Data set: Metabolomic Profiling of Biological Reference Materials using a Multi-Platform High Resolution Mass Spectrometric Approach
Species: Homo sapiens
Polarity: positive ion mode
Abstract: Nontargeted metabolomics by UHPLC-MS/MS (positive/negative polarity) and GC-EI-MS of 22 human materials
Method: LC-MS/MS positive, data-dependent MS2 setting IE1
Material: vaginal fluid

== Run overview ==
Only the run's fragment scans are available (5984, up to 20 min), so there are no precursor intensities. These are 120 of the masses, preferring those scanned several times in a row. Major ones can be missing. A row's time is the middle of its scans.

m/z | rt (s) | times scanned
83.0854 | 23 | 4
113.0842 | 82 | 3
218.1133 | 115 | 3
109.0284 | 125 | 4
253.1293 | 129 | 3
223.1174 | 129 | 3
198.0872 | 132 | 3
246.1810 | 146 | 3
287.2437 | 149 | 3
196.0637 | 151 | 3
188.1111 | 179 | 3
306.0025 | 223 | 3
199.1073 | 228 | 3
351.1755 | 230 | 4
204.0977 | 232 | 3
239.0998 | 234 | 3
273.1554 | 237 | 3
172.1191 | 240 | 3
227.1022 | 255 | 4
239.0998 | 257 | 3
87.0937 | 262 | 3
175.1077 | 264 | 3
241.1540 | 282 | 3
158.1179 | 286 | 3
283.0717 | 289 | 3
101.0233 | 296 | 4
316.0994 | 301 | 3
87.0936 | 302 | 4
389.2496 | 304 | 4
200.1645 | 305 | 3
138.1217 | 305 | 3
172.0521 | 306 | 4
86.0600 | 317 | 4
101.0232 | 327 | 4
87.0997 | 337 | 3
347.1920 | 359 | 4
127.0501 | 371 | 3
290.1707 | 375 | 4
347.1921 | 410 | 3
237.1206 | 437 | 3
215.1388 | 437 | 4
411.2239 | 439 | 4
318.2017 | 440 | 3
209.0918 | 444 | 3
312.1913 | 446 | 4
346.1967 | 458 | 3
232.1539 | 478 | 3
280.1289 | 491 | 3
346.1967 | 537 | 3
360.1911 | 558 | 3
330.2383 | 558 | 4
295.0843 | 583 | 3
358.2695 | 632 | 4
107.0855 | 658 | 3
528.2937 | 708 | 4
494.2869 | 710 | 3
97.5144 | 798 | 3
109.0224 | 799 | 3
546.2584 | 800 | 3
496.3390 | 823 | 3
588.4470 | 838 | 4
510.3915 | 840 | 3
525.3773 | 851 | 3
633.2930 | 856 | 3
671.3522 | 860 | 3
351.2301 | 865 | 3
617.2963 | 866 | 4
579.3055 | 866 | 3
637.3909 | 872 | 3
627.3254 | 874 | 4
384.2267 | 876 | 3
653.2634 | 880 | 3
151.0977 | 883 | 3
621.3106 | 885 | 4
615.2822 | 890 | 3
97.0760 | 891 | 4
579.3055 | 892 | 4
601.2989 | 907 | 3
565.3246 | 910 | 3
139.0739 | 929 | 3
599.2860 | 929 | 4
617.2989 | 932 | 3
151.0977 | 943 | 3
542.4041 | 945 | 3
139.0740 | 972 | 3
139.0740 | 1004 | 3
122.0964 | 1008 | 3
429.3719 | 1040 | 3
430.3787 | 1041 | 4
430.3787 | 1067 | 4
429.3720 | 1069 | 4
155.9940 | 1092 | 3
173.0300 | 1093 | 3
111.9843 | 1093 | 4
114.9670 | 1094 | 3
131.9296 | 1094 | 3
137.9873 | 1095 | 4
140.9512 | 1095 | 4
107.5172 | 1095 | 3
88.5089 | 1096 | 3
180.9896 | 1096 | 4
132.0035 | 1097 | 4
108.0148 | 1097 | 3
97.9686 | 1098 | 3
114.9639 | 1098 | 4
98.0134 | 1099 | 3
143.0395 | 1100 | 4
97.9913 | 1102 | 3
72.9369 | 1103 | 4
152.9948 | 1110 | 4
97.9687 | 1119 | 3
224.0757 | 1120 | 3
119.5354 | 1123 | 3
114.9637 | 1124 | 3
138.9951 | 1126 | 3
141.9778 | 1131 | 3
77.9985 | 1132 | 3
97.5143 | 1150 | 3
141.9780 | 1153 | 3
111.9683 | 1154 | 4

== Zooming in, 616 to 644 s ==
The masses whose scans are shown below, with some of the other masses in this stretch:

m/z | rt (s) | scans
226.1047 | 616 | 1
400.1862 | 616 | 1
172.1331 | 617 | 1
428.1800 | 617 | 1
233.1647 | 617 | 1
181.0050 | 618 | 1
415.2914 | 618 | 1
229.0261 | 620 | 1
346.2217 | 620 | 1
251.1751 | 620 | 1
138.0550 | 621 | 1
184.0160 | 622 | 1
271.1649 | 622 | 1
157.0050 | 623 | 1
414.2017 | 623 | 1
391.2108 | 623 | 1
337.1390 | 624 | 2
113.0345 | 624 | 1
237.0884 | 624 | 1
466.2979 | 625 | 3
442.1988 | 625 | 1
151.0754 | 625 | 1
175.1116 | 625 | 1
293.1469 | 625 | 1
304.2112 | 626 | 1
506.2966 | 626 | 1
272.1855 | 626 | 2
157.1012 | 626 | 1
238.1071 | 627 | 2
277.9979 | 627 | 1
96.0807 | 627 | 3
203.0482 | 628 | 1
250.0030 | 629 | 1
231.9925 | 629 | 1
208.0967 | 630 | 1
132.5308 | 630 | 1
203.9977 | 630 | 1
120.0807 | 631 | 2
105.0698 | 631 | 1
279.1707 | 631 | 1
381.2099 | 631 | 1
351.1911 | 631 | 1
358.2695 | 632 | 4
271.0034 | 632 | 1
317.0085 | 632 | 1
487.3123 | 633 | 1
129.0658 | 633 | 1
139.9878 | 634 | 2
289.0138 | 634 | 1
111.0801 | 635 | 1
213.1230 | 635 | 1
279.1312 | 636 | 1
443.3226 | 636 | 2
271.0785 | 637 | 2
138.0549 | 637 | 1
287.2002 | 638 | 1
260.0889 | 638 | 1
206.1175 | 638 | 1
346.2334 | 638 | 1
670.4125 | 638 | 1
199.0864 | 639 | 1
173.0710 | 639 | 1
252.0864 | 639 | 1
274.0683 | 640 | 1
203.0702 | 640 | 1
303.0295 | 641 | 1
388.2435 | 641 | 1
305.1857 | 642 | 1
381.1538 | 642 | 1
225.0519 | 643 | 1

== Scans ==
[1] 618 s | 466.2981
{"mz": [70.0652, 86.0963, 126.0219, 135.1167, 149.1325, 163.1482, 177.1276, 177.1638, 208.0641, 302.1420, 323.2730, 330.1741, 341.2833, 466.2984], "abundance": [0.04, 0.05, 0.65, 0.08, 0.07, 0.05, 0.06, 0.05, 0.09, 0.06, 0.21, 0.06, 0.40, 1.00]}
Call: Composition C26H44NO4S+; not identified further. Class: Steroids and steroid derivatives.
Peak formulas, by exact mass:
  m/z 70.0652 C4H8N+
  m/z 86.0963 C5H12N+
  m/z 126.0219 C2H8NO3S+
  m/z 135.1167 C10H15+
  m/z 149.1325 C11H17+
  m/z 163.1482 C12H19+
  m/z 177.1276 C12H17O+
  m/z 177.1638 C13H21+
  m/z 208.0641 C7H14NO4S+
  m/z 302.1420 C14H24NO4S+ (loss of C12H20)
  m/z 323.2730 C24H35+
  m/z 330.1741 C16H28NO4S+ (loss of C10H16)
  m/z 341.2833 C24H37O+ (loss of C2H7NO3S)
  m/z 466.2984 C26H44NO4S+ (precursor)

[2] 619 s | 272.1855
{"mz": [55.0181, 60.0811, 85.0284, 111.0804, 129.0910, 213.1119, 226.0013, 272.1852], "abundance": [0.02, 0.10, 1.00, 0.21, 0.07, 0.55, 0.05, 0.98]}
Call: CAR 7:1, C14H25NO4, [M+H]+; acylcarnitine by its class-specific fragments.
Peak formulas, by exact mass:
  m/z 60.0811 C3H10N+
  m/z 85.0284 C4H5O2+ (loss of C10H21NO2)
  m/z 111.0804 C7H11O+ (loss of C7H15NO3)
  m/z 129.0910 C7H13O2+ (loss of C7H13NO2)
  m/z 213.1119 C11H17O4+ (loss of C3H9N)
  m/z 272.1852 C14H26NO4+ (precursor)

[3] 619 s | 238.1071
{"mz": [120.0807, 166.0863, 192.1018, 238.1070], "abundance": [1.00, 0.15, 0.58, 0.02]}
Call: Ion C12H16NO4+, likely [M+H]+ of C12H15NO4; structure open.
Possible structures for C12H15NO4 [M+H]+ (probability):
  27% N-lactoyl-phenylalanine, CC(O)C(=O)NC(Cc1ccccc1)C(=O)O
  73% other
Peak formulas, by exact mass:
  m/z 120.0807 C8H10N+ (loss of C4H6O4)
  m/z 166.0863 C9H12NO2+ (loss of C3H4O2)
  m/z 192.1018 C11H14NO2+ (loss of CH2O2)
  m/z 238.1070 C12H16NO4+ (precursor)

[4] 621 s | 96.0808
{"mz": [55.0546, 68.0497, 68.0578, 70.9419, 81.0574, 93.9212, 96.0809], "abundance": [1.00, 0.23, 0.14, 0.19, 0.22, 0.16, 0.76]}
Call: Composition C6H10N+; not identified further.
Peak formulas, by exact mass:
  m/z 55.0546 C4H7+ (loss of C2H3N)
  m/z 68.0497 C4H6N+ (loss of C2H4)
  m/z 96.0809 C6H10N+ (precursor)

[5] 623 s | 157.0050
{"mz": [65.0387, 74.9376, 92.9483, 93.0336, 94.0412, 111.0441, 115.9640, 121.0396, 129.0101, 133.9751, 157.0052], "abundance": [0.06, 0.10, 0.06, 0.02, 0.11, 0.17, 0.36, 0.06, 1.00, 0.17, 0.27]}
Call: Ion C7H6ClO2+, likely [M+H]+ of C7H5ClO2; structure open.
Peak formulas, by exact mass:
  m/z 65.0387 C5H5+ (loss of C2HClO2)
  m/z 94.0412 C6H6O+•
  m/z 129.0101 C6H6ClO+ (loss of CO)
  m/z 157.0052 C7H6ClO2+ (precursor)

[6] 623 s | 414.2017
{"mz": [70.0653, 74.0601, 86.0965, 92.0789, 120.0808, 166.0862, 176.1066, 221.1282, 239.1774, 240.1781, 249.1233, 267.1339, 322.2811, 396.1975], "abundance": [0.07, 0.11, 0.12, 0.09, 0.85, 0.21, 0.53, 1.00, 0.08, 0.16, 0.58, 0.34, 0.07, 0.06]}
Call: Likely Phe-Thr-Phe, CC(O)C(NC(=O)C(N)Cc1ccccc1)C(=O)NC(Cc1ccccc1)C(=O)O or a close isomer (C22H27N3O5, [M+H]+).
Peak formulas, by exact mass:
  m/z 70.0653 C4H8N+
  m/z 74.0601 C3H8NO+
  m/z 86.0965 C5H12N+
  m/z 120.0808 C8H10N+
  m/z 166.0862 C9H12NO2+
  m/z 176.1066 C11H14NO+
  m/z 221.1282 C12H17N2O2+ (loss of C10H11NO3)
  m/z 249.1233 C13H17N2O3+ (loss of C9H11NO2)
  m/z 267.1339 C13H19N2O4+ (loss of C9H9NO)

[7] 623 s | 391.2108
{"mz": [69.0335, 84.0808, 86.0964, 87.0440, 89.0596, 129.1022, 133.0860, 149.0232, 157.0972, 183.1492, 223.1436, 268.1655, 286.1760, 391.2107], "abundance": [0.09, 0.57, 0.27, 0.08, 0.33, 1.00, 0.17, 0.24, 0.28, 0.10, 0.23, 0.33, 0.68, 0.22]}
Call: By mass alone: 157.0972 C7H13N2O2+, 133.0860 C6H13O3+, 129.1022 C6H13N2O+, 89.0596 C4H9O2+, 87.0440 C4H7O2+, 86.0964 C5H12N+, 84.0808 C5H10N+, 69.0335 C4H5O+.

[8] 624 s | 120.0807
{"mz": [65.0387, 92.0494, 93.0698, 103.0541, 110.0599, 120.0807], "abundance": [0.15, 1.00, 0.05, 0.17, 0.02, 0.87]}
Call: Composition C8H10N+; not identified further. Possibly formed in the source.
Peak formulas, by exact mass:
  m/z 65.0387 C5H5+ (loss of C3H5N)
  m/z 92.0494 C6H6N+ (loss of C2H4)
  m/z 93.0698 C7H9+ (loss of HCN)
  m/z 103.0541 C8H7+ (loss of NH3)
  m/z 120.0807 C8H10N+ (precursor)

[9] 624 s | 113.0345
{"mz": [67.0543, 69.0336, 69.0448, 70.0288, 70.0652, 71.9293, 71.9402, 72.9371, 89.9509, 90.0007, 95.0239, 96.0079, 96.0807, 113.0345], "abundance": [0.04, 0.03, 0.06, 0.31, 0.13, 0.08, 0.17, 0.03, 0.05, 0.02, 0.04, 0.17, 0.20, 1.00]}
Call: Tentatively Uracil, O=c1cc[nH]c(=O)[nH]1 (C4H4N2O2, [M+H]+).

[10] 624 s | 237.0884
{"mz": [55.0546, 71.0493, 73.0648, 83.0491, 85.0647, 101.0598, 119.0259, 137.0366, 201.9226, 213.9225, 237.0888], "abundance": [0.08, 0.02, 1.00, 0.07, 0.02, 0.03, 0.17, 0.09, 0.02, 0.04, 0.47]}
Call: Candidate ion formulas, none certain: C9H18O5P+, score 0.77; C14H14NaO2+, score 0.12; C11H18KO3+, score 0.09. The first would be C9H17O5P as [M+H]+. Under C9H18O5P+: fragments: 137.0366 C4H10O3P+, 83.0491 C5H7O+, 73.0648 C4H9O+, 55.0546 C4H7+.

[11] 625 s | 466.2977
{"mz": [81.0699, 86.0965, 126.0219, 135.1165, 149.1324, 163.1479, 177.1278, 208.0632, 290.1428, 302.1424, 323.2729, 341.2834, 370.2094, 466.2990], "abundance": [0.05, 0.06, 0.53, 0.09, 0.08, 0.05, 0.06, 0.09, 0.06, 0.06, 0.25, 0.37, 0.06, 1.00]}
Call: Neutral formula C26H45NO5S ([M+H-H2O]+); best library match Taurolithocholic acid, SMILES C1CC(C(C)CCC(=O)NCCS(=O)(=O)O)C2(C)CCC3C(CCC4CC(O)CCC43C)C12.
Peak formulas, by exact mass:
  m/z 81.0699 C6H9+
  m/z 126.0219 C2H8NO3S+
  m/z 135.1165 C10H15+
  m/z 149.1324 C11H17+
  m/z 163.1479 C12H19+
  m/z 177.1278 C12H17O+
  m/z 208.0632 C7H14NO4S+ from *C(C)CCC(=O)NCCS(=O)(=O)O
  m/z 290.1428 C13H24NO4S+ (loss of C13H20)
  m/z 302.1424 C14H24NO4S+ (loss of C12H20)
  m/z 323.2729 C24H35+
  m/z 341.2834 C24H37O+ (loss of C2H7NO3S)
  m/z 466.2990 C26H44NO4S+ (precursor)

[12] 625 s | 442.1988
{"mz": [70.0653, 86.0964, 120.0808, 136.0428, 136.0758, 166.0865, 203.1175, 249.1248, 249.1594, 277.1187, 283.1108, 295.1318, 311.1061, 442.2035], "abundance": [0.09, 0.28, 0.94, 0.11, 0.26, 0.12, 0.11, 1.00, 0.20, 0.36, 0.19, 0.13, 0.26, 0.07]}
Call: Composition C23H28N3O6+; not identified further.
Peak formulas, by exact mass:
  m/z 70.0653 C4H8N+
  m/z 86.0964 C5H12N+
  m/z 120.0808 C8H10N+
  m/z 136.0758 C8H10NO+
  m/z 166.0865 C9H12NO2+
  m/z 203.1175 C12H15N2O+
  m/z 249.1594 C14H21N2O2+ (loss of C9H7NO4)
  m/z 277.1187 C14H17N2O4+ (loss of C9H11NO2)
  m/z 283.1108 C21H15O+
  m/z 311.1061 C22H15O2+

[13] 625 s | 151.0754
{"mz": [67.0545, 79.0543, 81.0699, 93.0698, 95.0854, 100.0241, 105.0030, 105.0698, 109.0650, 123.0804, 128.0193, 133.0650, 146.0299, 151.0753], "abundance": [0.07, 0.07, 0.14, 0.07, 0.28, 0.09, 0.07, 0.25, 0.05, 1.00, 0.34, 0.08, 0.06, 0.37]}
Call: Composition C9H11O2+; not identified further.
Possible structures for C9H12O3 [M+H-H2O]+ (probability):
  12% 4-(cyclopenten-1-yl)-4-oxobutanoic acid, O=C(O)CCC(=O)C1=CCCC1
  8% 3-(4-oxocyclohex-2-en-1-yl)propanoic acid, O=C(O)CCC1C=CC(=O)CC1
  80% other
Peak formulas, by exact mass:
  m/z 67.0545 C5H7+ (loss of C4H4O2)
  m/z 79.0543 C6H7+ (loss of C3H4O2)
  m/z 81.0699 C6H9+ (loss of C3H2O2)
  m/z 93.0698 C7H9+ (loss of C2H2O2)
  m/z 95.0854 C7H11+ (loss of C2O2)
  m/z 105.0698 C8H9+ (loss of CH2O2)
  m/z 109.0650 C7H9O+ (loss of C2H2O)
  m/z 123.0804 C8H11O+ (loss of CO)
  m/z 133.0650 C9H9O+ (loss of H2O)
  m/z 151.0753 C9H11O2+ (precursor)

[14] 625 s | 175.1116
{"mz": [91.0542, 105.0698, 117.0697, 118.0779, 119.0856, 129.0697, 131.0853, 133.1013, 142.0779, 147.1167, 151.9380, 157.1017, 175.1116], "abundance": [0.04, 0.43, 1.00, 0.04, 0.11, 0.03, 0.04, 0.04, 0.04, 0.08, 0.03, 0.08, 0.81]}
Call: Composition C12H15O+; not identified further.
Peak formulas, by exact mass:
  m/z 91.0542 C7H7+ (loss of C5H8O)
  m/z 105.0698 C8H9+ (loss of C4H6O)
  m/z 117.0697 C9H9+ (loss of C3H6O)
  m/z 119.0856 C9H11+ (loss of C3H4O)
  m/z 131.0853 C10H11+ (loss of C2H4O)
  m/z 147.1167 C11H15+ (loss of CO)
  m/z 157.1017 C12H13+ (loss of H2O)
  m/z 175.1116 C12H15O+ (precursor)

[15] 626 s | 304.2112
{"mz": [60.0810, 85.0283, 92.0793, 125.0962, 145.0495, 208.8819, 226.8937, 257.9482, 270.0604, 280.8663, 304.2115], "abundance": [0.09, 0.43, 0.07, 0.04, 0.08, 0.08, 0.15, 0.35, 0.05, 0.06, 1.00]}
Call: Lipid: CAR 8:0;O (C15H29NO5, [M+H]+).
Peak formulas, by exact mass:
  m/z 60.0810 C3H10N+
  m/z 85.0283 C4H5O2+
  m/z 125.0962 C8H13O+ (loss of C7H17NO4)
  m/z 145.0495 C6H9O4+ (loss of C9H21NO)
  m/z 304.2115 C15H30NO5+ (precursor)

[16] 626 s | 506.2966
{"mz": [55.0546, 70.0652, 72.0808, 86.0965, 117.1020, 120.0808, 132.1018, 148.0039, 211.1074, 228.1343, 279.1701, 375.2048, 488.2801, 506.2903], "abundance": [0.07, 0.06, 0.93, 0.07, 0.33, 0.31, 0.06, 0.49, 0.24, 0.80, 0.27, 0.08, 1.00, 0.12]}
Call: Tentative composition C25H40N5O6+.
Peak formulas, by exact mass:
  m/z 55.0546 C4H7+
  m/z 70.0652 C4H8N+
  m/z 72.0808 C4H10N+
  m/z 86.0965 C5H12N+
  m/z 117.1020 C5H13N2O+
  m/z 120.0808 C8H10N+
  m/z 132.1018 C6H14NO2+
  m/z 211.1074 C10H15N2O3+
  m/z 228.1343 C10H18N3O3+
  m/z 279.1701 C15H23N2O3+

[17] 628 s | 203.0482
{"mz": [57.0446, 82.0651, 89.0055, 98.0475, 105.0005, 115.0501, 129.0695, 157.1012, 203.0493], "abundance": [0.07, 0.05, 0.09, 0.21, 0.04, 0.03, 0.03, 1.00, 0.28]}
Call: Tentative composition C15H7O+. Possibly formed in the source.

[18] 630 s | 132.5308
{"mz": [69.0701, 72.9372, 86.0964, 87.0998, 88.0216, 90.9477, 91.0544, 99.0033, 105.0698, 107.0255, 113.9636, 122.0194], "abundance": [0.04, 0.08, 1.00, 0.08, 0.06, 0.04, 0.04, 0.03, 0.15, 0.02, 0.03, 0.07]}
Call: Not annotated.

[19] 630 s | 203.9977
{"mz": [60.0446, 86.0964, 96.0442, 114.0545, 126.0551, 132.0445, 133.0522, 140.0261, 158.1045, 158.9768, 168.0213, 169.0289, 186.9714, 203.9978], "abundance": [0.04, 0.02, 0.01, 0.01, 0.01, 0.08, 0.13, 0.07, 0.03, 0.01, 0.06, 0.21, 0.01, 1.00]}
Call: Composition C8H8Cl2NO+; not identified further.
Possible structures for C8H9Cl2NO2 [M+H-H2O]+ (probability):
  15% NCC(O)c1cc(Cl)c(O)c(Cl)c1 (in silico)
  7% 4-(2-amino-1-hydroxyethyl)-3,5-dichlorophenol, NCC(O)c1c(Cl)cc(O)cc1Cl
  78% other
Peak formulas, by exact mass:
  m/z 60.0446 C2H6NO+ (loss of C6H2Cl2)
  m/z 140.0261 C7H7ClN+ (loss of CHClO)
  m/z 158.9768 C7H5Cl2+ (loss of CH3NO)
  m/z 168.0213 C8H7ClNO+ (loss of HCl)
  m/z 169.0289 C8H8ClNO+•
  m/z 186.9714 C8H5Cl2O+ (loss of NH3)
  m/z 203.9978 C8H8Cl2NO+ (precursor)

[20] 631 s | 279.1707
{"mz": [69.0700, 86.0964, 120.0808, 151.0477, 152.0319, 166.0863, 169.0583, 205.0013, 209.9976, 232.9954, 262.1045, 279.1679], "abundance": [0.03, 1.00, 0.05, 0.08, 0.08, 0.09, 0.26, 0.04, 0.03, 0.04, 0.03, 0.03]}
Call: Ion C15H23N2O3+, likely [M+H]+ of C15H22N2O3; structure open.
Possible structures for C15H22N2O3 [M+H]+ (probability):
  18% H-Ile-Phe, CCC(C)C(N)C(=O)NC(Cc1ccccc1)C(=O)O
  82% other
Peak formulas, by exact mass:
  m/z 86.0964 C5H12N+ (loss of C10H11NO3)
  m/z 120.0808 C8H10N+ (loss of C7H13NO3)
  m/z 166.0863 C9H12NO2+ (loss of C6H11NO)
  m/z 279.1679 C15H23N2O3+ (precursor)

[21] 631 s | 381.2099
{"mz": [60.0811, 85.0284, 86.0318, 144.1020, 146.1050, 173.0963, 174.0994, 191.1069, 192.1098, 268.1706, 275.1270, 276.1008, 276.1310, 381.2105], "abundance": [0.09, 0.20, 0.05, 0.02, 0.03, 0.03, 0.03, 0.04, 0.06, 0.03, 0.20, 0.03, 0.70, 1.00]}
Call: By mass alone: 85.0284 C4H5O2+, 60.0811 C3H10N+.

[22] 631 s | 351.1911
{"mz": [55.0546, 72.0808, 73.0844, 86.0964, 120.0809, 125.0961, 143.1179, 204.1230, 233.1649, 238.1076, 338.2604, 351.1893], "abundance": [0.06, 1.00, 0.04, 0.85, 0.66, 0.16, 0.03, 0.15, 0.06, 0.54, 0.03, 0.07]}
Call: Ion C18H27N2O5+, likely [M+H]+ of C18H26N2O5; structure open.
Peak formulas, by exact mass:
  m/z 55.0546 C4H7+
  m/z 72.0808 C4H10N+
  m/z 86.0964 C5H12N+
  m/z 120.0809 C8H10N+
  m/z 125.0961 C8H13O+
  m/z 204.1230 C9H18NO4+ (loss of C9H9NO)
  m/z 233.1649 C14H21N2O+ (loss of C4H6O4)
  m/z 238.1076 C12H16NO4+ (loss of C6H11NO)
  m/z 351.1893 C18H27N2O5+ (precursor)

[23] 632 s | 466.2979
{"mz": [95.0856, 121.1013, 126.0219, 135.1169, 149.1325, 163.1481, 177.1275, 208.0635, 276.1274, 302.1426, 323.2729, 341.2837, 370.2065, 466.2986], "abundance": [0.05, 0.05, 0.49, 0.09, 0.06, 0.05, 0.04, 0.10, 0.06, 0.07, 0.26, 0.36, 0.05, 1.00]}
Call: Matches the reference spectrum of Taurolithocholic acid. Formula C26H45NO5S, ion [M+H-H2O]+, structure CC(CCC(=O)NCCS(=O)(=O)O)C1CCC2C3CCC4CC(O)CCC4(C)C3CCC12C.
Peak formulas, by exact mass:
  m/z 95.0856 C7H11+
  m/z 121.1013 C9H13+
  m/z 126.0219 C2H8NO3S+
  m/z 135.1169 C10H15+
  m/z 149.1325 C11H17+
  m/z 163.1481 C12H19+
  m/z 177.1275 C12H17O+
  m/z 208.0635 C7H14NO4S+ from *C(C)CCC(=O)NCCS(=O)(=O)O
  m/z 276.1274 C12H22NO4S+ (loss of C14H22)
  m/z 302.1426 C14H24NO4S+ (loss of C12H20)
  m/z 323.2729 C24H35+
  m/z 341.2837 C24H37O+ (loss of C2H7NO3S)
  m/z 466.2986 C26H44NO4S+ (precursor)

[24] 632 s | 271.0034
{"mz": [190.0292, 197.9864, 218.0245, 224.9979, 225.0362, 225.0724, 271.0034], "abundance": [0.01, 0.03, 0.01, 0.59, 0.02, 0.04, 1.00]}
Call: Ion C11H9Cl2N2O2+, likely [M+H]+ of C11H8Cl2N2O2; structure open.
Peak formulas, by exact mass:
  m/z 197.9864 C9H6Cl2N+ (loss of C2H3NO2)
  m/z 224.9979 C10H7Cl2N2+ (loss of CH2O2)
  m/z 271.0034 C11H9Cl2N2O2+ (precursor)

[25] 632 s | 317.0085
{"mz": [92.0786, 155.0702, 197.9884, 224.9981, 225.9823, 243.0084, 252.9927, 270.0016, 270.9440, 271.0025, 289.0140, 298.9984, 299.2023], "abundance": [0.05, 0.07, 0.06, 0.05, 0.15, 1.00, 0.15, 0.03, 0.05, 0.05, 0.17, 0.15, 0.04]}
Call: Ion C12H11Cl2N2O4+, likely [M+H]+ of C12H10Cl2N2O4; structure open.
Peak formulas, by exact mass:
  m/z 155.0702 C8H11O3+ (loss of C4Cl2N2O)
  m/z 224.9981 C10H7Cl2N2+ (loss of C2H4O4)
  m/z 225.9823 C10H6Cl2NO+ (loss of C2H5NO3)
  m/z 243.0084 C10H9Cl2N2O+ (loss of C2H2O3)
  m/z 252.9927 C11H7Cl2N2O+ (loss of CH2O2 + H2O)
  m/z 271.0025 C11H9Cl2N2O2+ (loss of CH2O2)
  m/z 289.0140 C11H11Cl2N2O3+ (loss of CO)
  m/z 298.9984 C12H9Cl2N2O3+ (loss of H2O)

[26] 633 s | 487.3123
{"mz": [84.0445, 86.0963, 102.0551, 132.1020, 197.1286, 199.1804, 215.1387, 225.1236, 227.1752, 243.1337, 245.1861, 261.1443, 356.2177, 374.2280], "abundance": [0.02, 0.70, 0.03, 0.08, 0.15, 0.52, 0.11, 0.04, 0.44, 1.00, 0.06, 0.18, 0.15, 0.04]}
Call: Ion C23H43N4O7+, likely [M+H]+ of C23H42N4O7; structure open.
Peak formulas, by exact mass:
  m/z 86.0963 C5H12N+
  m/z 132.1020 C6H14NO2+
  m/z 197.1286 C10H17N2O2+
  m/z 199.1804 C11H23N2O+
  m/z 215.1387 C10H19N2O3+
  m/z 225.1236 C11H17N2O3+
  m/z 227.1752 C12H23N2O2+
  m/z 243.1337 C11H19N2O4+
  m/z 245.1861 C12H25N2O3+
  m/z 261.1443 C11H21N2O5+
  m/z 356.2177 C17H30N3O5+ (loss of C6H13NO2)
  m/z 374.2280 C17H32N3O6+ (loss of C6H11NO)

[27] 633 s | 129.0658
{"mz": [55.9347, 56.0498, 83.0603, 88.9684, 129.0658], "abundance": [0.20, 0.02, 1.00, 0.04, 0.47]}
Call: Ion C5H9N2O2+, likely [M+H]+ of C5H8N2O2; structure open.
Possible structures for C5H8N2O2 [M+H]+ (probability):
  9% 1,4,5,6-tetrahydropyridazine-6-carboxylic acid, O=C(O)C1CCC=NN1
  8% 3-methyl-4,5-dihydro-1H-pyrazole-5-carboxylic acid, CC1=NNC(C(=O)O)C1
  7% 1,2,5,6-tetrahydropyrimidine-6-carboxylic acid, O=C(O)C1CC=NCN1
  6% 2-Amino-4-cyanobutanoic acid, N#CCCC(N)C(=O)O
  70% other
Peak formulas, by exact mass:
  m/z 83.0603 C4H7N2+ (loss of CH2O2)
  m/z 129.0658 C5H9N2O2+ (precursor)

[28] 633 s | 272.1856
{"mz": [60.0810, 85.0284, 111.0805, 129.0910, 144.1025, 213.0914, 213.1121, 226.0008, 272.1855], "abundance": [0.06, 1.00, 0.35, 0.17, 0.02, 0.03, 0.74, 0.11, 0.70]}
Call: CAR 7:1, C14H25NO4, [M+H]+; acylcarnitine by its class-specific fragments.
Peak formulas, by exact mass:
  m/z 60.0810 C3H10N+
  m/z 85.0284 C4H5O2+ (loss of C10H21NO2)
  m/z 111.0805 C7H11O+ (loss of C7H15NO3)
  m/z 129.0910 C7H13O2+ (loss of C7H13NO2)
  m/z 213.1121 C11H17O4+ (loss of C3H9N)
  m/z 272.1855 C14H26NO4+ (precursor)

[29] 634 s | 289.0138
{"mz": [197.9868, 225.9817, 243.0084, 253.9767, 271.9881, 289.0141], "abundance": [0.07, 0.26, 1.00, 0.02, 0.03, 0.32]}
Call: Ion C11H11Cl2N2O3+, likely [M+H]+ of C11H10Cl2N2O3; structure open.
Peak formulas, by exact mass:
  m/z 197.9868 C9H6Cl2N+ (loss of C2H5NO3)
  m/z 225.9817 C10H6Cl2NO+ (loss of CH5NO2)
  m/z 243.0084 C10H9Cl2N2O+ (loss of CH2O2)
  m/z 289.0141 C11H11Cl2N2O3+ (precursor)

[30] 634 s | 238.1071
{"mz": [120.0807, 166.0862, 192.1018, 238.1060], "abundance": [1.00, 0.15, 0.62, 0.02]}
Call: Ion C12H16NO4+, likely [M+H]+ of C12H15NO4; structure open.
Possible structures for C12H15NO4 [M+H]+ (probability):
  27% N-lactoyl-phenylalanine, CC(O)C(=O)NC(Cc1ccccc1)C(=O)O
  73% other
Peak formulas, by exact mass:
  m/z 120.0807 C8H10N+ (loss of C4H6O4)
  m/z 166.0862 C9H12NO2+ (loss of C3H4O2)
  m/z 192.1018 C11H14NO2+ (loss of CH2O2)
  m/z 238.1060 C12H16NO4+ (precursor)

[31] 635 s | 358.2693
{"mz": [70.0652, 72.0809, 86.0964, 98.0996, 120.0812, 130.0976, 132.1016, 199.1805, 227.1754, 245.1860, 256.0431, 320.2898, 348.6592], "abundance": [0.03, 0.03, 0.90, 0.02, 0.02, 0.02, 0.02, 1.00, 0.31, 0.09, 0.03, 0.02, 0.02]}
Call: Ion C18H36N3O4+, likely [M+H]+ of C18H35N3O4; structure open.
Possible structures for C18H35N3O4 [M+H]+ (probability):
  15% Leu-leu-leu, CC(C)CC(N)C(=O)NC(CC(C)C)C(=O)NC(CC(C)C)C(=O)O
  4% Ile-Ile-Ile, CCC(C)C(N)C(=O)NC(C(=O)NC(C(=O)O)C(C)CC)C(C)CC
  81% other
Peak formulas, by exact mass:
  m/z 86.0964 C5H12N+
  m/z 199.1805 C11H23N2O+ (loss of C7H13NO3)
  m/z 227.1754 C12H23N2O2+ (loss of C6H13NO2)
  m/z 245.1860 C12H25N2O3+ (loss of C6H11NO)

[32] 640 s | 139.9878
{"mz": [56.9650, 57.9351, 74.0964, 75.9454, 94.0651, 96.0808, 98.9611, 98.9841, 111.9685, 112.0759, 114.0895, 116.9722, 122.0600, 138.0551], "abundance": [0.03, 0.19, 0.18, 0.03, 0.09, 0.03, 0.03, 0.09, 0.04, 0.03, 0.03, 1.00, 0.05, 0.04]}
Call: Reads as inorganic or metal-containing ion.

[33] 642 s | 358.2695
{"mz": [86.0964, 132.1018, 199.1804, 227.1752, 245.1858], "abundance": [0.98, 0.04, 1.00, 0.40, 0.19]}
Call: Ion C18H36N3O4+, likely [M+H]+ of C18H35N3O4; structure open.
Possible structures for C18H35N3O4 [M+H]+ (probability):
  15% Leu-leu-leu, CC(C)CC(N)C(=O)NC(CC(C)C)C(=O)NC(CC(C)C)C(=O)O
  4% Ile-Ile-Ile, CCC(C)C(N)C(=O)NC(C(=O)NC(C(=O)O)C(C)CC)C(C)CC
  81% other
Peak formulas, by exact mass:
  m/z 86.0964 C5H12N+
  m/z 199.1804 C11H23N2O+ (loss of C7H13NO3)
  m/z 227.1752 C12H23N2O2+ (loss of C6H13NO2)
  m/z 245.1858 C12H25N2O3+ (loss of C6H11NO)

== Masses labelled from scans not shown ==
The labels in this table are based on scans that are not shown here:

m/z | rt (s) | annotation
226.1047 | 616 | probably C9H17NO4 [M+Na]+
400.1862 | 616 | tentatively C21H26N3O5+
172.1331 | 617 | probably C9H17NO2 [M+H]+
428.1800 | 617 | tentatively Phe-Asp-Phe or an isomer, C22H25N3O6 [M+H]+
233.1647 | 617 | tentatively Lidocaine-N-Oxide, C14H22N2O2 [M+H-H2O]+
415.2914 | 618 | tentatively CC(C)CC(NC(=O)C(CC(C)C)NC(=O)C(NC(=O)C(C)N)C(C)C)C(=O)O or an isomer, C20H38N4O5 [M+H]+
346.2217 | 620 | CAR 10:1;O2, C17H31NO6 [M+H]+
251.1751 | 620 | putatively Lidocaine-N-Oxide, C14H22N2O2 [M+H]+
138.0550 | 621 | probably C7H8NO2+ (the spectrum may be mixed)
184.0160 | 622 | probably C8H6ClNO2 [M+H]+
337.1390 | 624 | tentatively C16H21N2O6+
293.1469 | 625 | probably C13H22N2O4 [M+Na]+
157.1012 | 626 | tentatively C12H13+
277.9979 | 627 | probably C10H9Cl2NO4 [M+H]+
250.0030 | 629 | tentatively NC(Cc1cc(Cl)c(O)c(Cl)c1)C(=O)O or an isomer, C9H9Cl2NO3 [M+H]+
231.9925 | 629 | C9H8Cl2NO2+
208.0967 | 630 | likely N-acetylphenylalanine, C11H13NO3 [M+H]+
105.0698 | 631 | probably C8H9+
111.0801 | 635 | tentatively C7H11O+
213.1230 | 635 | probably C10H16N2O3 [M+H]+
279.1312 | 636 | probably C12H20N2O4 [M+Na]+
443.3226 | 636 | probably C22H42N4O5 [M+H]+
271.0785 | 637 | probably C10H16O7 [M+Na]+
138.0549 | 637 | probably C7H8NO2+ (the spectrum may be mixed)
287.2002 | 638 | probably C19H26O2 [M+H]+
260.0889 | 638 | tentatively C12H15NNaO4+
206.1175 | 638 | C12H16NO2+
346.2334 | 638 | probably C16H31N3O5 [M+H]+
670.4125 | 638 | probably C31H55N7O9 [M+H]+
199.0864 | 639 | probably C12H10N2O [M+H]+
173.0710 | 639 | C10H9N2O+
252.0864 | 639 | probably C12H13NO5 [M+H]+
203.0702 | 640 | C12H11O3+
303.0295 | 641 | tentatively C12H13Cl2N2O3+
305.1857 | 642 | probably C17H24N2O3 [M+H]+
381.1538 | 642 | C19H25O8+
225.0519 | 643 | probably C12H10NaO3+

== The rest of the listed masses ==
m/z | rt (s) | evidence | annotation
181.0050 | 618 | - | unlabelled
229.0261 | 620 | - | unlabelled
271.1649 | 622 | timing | probably [M+H]+ of the molecule that gives 293.1469 (C13H22N2O4)
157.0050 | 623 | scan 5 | probably C7H5ClO2 [M+H]+
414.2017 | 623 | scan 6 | likely Phe-Thr-Phe or an isomer, C22H27N3O5 [M+H]+
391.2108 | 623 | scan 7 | unlabelled
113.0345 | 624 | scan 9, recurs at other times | tentatively Uracil, C4H4N2O2 [M+H]+ (perhaps background, or a peak's tail)
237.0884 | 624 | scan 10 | unlabelled
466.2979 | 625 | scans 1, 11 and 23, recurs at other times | putatively Taurolithocholic acid, C26H45NO5S [M+H-H2O]+ (perhaps background, or a peak's tail)
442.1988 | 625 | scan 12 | C23H28N3O6+
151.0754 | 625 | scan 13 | C9H11O2+
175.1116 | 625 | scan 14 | C12H15O+
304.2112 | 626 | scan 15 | CAR 8:0;O, C15H29NO5 [M+H]+
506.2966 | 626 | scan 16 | tentatively C25H40N5O6+
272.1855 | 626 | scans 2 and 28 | CAR 7:1, C14H25NO4 [M+H]+
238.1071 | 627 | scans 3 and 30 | probably C12H15NO4 [M+H]+
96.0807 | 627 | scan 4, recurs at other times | C6H10N+ (perhaps background, or a peak's tail)
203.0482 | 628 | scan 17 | tentatively C15H7O+
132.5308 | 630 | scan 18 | unlabelled
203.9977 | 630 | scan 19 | C8H8Cl2NO+
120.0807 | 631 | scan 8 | C8H10N+
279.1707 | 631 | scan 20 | probably C15H22N2O3 [M+H]+
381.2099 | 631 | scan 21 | unlabelled
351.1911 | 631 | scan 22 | probably C18H26N2O5 [M+H]+
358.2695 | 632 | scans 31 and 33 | probably C18H35N3O4 [M+H]+
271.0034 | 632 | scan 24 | probably C11H8Cl2N2O2 [M+H]+
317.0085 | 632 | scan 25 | probably C12H10Cl2N2O4 [M+H]+
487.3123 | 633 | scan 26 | probably C23H42N4O7 [M+H]+
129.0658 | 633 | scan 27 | probably C5H8N2O2 [M+H]+
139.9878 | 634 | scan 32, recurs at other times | probably an inorganic or metal-containing ion (perhaps background, or a peak's tail)
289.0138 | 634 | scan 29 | probably C11H10Cl2N2O3 [M+H]+
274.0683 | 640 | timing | probably [M+Na]+ of the molecule that gives 252.0864 (C12H13NO5)
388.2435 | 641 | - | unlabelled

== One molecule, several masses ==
- At 625 s, 2 masses probably come from one molecule, C13H22N2O4: 293.1469 [M+Na]+ and 271.1649 [M+H]+.
- At 639 s, 2 masses probably come from one molecule, C12H13NO5: 252.0864 [M+H]+ and 274.0683 [M+Na]+.